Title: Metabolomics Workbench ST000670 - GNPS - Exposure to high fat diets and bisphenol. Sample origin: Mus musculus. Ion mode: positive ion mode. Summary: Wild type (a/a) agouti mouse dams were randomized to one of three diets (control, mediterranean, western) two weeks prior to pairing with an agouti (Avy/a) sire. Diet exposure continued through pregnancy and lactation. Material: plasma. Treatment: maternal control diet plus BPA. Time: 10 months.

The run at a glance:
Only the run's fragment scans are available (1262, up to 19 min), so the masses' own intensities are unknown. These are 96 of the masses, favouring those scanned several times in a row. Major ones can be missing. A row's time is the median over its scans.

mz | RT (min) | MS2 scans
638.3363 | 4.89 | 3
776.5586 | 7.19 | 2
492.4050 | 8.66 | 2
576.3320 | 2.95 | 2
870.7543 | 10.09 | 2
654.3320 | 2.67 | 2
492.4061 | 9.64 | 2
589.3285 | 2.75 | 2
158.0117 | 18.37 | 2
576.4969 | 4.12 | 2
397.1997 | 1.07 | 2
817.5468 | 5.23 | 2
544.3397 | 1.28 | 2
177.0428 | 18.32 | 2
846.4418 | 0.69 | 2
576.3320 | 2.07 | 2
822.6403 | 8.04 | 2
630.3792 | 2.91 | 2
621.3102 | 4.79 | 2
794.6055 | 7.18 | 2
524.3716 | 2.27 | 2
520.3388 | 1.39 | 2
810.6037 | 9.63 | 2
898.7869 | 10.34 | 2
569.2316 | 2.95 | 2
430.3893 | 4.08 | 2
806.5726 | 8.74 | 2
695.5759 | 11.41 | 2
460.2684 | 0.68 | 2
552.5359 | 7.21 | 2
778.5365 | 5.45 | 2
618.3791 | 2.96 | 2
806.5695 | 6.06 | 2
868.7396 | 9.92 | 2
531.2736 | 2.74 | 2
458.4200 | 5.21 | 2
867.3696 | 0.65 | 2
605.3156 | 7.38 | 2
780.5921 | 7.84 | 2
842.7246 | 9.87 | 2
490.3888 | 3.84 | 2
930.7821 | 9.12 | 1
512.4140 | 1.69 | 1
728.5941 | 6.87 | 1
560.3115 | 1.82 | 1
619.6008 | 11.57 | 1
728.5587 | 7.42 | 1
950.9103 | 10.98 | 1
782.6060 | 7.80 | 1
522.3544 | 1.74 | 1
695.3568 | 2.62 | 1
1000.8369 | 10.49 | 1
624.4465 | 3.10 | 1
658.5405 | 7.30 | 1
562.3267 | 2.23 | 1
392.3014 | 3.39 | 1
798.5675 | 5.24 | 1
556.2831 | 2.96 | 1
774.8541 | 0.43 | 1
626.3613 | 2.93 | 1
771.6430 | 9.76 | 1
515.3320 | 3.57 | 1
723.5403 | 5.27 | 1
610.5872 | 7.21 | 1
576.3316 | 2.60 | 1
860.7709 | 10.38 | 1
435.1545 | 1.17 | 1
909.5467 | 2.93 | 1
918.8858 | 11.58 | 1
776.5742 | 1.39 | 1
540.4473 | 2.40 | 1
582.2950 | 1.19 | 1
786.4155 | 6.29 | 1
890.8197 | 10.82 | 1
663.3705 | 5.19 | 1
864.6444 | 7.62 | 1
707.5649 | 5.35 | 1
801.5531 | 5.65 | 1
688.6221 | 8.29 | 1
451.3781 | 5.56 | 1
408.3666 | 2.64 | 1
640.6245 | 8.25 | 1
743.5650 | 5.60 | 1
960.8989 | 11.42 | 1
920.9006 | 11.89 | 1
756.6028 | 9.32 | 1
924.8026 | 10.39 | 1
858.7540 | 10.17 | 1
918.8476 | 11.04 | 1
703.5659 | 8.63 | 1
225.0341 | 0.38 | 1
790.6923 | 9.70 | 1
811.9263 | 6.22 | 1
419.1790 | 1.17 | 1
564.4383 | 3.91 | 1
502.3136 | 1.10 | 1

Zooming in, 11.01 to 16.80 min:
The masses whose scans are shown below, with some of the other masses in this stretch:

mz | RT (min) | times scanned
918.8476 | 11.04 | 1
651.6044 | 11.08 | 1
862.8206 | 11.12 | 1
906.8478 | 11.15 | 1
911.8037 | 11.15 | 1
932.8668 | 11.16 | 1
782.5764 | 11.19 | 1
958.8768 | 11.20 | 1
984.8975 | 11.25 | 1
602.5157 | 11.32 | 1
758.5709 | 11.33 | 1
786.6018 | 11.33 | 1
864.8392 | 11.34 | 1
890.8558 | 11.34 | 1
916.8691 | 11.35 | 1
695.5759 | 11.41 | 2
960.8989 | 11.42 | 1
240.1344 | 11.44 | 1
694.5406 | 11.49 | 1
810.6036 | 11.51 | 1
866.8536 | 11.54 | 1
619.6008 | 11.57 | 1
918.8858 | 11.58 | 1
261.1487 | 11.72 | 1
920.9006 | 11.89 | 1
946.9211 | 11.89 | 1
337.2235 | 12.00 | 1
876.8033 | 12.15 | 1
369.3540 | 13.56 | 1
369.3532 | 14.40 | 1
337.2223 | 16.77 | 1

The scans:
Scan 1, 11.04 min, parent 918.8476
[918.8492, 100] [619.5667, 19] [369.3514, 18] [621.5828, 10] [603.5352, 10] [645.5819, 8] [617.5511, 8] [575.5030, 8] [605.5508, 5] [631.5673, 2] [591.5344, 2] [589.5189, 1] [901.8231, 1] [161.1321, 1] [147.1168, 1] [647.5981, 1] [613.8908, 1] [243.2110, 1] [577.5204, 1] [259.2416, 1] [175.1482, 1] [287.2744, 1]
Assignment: Lipid: TG 55:2 (C58H108O6, [M+NH4]+).
Peaks:
  918.8492 C58H112NO6+ precursor
  901.8231 C58H109O6+
  647.5981 C42H79O4+
  645.5819 C42H77O4+
  631.5673 C41H75O4+
  621.5828 C40H77O4+
  619.5667 C40H75O4+
  617.5511 C40H73O4+
  605.5508 C39H73O4+
  603.5352 C39H71O4+
  591.5344 C38H71O4+
  589.5189 C38H69O4+
  575.5030 C37H67O4+
  369.3514 C27H45+
  161.1321 C12H17+
  147.1168 C11H15+

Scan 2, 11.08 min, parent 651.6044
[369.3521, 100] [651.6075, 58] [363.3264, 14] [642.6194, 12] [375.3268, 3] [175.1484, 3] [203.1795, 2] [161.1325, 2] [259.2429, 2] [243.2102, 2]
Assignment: Tentatively the lipid CE 18:1 (C45H78O2, [M+H]+). (p = 0.59).
Peaks:
  651.6075 C45H79O2+ precursor
  369.3521 C27H45+
  363.3264 C24H43O2+

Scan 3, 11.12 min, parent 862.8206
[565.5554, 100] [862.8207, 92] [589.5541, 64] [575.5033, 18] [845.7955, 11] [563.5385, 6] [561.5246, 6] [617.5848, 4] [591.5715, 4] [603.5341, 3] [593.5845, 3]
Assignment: Best ion formula, uncertain: C55H108NO5+.
Peaks:
  862.8207 C55H108NO5+ precursor
  845.7955 C55H105O5+
  617.5848 C41H77O3+
  589.5541 C39H73O3+
  565.5554 C37H73O3+
  563.5385 C37H71O3+
  561.5246 C37H69O3+

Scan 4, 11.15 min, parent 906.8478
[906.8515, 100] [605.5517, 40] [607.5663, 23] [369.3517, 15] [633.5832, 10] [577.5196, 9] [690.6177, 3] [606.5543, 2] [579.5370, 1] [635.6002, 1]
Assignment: triacylglycerol; TG 54:1; C57H108O6; [M+NH4]+.
Peaks:
  906.8515 C57H112NO6+ precursor
  633.5832 C41H77O4+
  607.5663 C39H75O4+
  605.5517 C39H73O4+
  577.5196 C37H69O4+
  369.3517 C27H45+

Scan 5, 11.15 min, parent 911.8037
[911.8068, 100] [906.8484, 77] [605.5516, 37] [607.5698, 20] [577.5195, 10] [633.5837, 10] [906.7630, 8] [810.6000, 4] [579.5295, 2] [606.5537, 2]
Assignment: Appears at about the same time as scan 4, and the two masses fit one molecule, C57H108O6, as [M+NH4]+ there and [M+Na]+ here. That would make the ion C57H108NaO6+.

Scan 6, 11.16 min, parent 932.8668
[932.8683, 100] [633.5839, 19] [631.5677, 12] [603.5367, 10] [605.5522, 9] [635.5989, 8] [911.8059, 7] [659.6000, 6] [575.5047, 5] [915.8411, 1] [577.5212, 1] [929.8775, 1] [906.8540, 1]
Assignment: Lipid: TG 56:2 (C59H110O6, [M+NH4]+).
Peaks:
  932.8683 C59H114NO6+ precursor
  915.8411 C59H111O6+
  659.6000 C43H79O4+
  635.5989 C41H79O4+
  633.5839 C41H77O4+
  631.5677 C41H75O4+
  605.5522 C39H73O4+
  603.5367 C39H71O4+
  577.5212 C37H69O4+
  575.5047 C37H67O4+

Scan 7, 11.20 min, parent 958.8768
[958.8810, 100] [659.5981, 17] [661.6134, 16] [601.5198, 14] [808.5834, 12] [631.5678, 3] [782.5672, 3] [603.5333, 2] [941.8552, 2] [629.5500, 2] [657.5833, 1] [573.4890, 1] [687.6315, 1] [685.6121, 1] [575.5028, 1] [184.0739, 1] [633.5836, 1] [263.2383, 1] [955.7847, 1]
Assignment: [M+NH4]+ of TG 58:3, C61H112O6 (rule-based lipid annotation).
Peaks:
  958.8810 C61H116NO6+ precursor
  941.8552 C61H113O6+
  687.6315 C45H83O4+
  685.6121 C45H81O4+
  661.6134 C43H81O4+
  659.5981 C43H79O4+
  657.5833 C43H77O4+
  633.5836 C41H77O4+
  631.5678 C41H75O4+
  629.5500 C41H73O4+
  603.5333 C39H71O4+
  601.5198 C39H69O4+
  575.5028 C37H67O4+
  573.4890 C37H65O4+

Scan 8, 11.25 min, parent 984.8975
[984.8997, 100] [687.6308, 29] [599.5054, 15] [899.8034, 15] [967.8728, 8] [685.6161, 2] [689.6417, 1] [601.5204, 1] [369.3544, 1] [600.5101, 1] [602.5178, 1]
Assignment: [M+NH4]+ of TG 60:4, C63H114O6 (rule-based lipid annotation).
Peaks:
  984.8997 C63H118NO6+ precursor
  967.8728 C63H115O6+
  899.8034 C58H107O6+
  689.6417 C45H85O4+
  687.6308 C45H83O4+
  685.6161 C45H81O4+
  599.5054 C39H67O4+

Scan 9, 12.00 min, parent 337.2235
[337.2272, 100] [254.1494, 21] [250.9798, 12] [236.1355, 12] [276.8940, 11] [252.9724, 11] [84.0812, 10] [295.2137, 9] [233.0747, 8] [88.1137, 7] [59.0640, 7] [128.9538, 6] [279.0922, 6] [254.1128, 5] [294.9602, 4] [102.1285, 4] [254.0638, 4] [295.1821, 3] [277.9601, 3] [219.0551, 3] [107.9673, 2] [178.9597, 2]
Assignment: Precursor loses C2H2O to 295.2137. Small ions: 102.1285 C6H16N+, 84.0812 C5H10N+. Possible markers: 84.0812 (lysine or pipecolate immonium). No confident formula. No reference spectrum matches.

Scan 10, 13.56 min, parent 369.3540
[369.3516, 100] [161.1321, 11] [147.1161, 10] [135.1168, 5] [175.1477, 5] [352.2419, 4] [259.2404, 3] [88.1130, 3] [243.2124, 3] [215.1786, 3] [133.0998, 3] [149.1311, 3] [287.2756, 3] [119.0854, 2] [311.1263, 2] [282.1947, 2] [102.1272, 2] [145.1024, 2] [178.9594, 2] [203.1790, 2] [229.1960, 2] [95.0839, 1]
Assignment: Best ion formula, uncertain: C27H45+. (p = 0.87). Likely class: Steroids and steroid derivatives.
Peaks:
  369.3516 C27H45+ precursor
  287.2756 C21H35+
  259.2404 C19H31+
  243.2124 C18H27+
  229.1960 C17H25+
  215.1786 C16H23+
  203.1790 C15H23+
  175.1477 C13H19+
  161.1321 C12H17+
  147.1161 C11H15+
  145.1024 C11H13+
  135.1168 C10H15+
  119.0854 C9H11+

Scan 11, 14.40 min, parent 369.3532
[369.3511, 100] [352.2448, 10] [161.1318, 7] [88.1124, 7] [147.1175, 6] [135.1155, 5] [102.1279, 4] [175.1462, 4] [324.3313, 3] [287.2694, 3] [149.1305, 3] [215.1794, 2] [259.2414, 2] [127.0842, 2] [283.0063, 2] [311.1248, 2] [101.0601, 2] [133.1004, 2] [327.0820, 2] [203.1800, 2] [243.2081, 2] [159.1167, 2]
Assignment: Precursor loses CH3NO to 324.3313. Small ions: 159.1167 C12H15+, 147.1175 C11H15+, 102.1279 C6H16N+, 88.1124 C5H14N+. No confident formula. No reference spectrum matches.

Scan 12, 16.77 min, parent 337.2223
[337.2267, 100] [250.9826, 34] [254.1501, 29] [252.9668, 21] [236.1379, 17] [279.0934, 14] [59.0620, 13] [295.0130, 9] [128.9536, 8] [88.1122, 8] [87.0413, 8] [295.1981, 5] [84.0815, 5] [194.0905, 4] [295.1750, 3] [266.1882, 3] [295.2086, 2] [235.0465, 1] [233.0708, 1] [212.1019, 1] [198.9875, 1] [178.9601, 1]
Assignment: Small ions: 88.1122 C5H14N+, 84.0815 C5H10N+. No confident formula. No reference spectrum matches.

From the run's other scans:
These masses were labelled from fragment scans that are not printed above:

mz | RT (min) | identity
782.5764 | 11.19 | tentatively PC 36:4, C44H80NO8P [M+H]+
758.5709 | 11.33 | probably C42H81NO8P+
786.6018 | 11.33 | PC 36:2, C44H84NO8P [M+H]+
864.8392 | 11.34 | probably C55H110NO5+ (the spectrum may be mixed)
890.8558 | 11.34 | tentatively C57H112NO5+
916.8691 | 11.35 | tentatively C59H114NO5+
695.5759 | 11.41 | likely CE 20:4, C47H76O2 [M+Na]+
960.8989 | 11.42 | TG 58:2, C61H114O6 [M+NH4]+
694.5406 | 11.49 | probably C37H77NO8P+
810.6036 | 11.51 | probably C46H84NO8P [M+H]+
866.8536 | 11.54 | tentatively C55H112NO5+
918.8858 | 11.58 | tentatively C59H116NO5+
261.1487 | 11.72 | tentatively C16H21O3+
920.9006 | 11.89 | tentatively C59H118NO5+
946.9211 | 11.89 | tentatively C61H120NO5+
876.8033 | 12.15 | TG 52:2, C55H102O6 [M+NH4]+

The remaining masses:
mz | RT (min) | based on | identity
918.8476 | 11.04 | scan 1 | TG 55:2, C58H108O6 [M+NH4]+
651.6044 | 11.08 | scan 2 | tentatively CE 18:1, C45H78O2 [M+H]+
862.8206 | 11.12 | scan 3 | tentatively C55H108NO5+
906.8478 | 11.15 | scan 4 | TG 54:1, C57H108O6 [M+NH4]+
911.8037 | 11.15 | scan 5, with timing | probably [M+Na]+ of the molecule that gives 906.8478 (TG 54:1)
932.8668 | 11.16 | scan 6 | TG 56:2, C59H110O6 [M+NH4]+
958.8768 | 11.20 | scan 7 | TG 58:3, C61H112O6 [M+NH4]+
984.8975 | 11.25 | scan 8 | TG 60:4, C63H114O6 [M+NH4]+
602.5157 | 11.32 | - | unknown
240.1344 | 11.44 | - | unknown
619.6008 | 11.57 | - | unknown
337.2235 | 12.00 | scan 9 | unknown
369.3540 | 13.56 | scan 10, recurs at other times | tentatively C27H45+ (perhaps background, or a peak's tail)
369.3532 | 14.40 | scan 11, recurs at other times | unknown (perhaps background, or a peak's tail)
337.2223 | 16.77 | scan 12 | unknown

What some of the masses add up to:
- At 11.15 min, 2 masses probably come from one molecule, TG 54:1 (C57H108O6): 906.8478 [M+NH4]+ and 911.8037 [M+Na]+.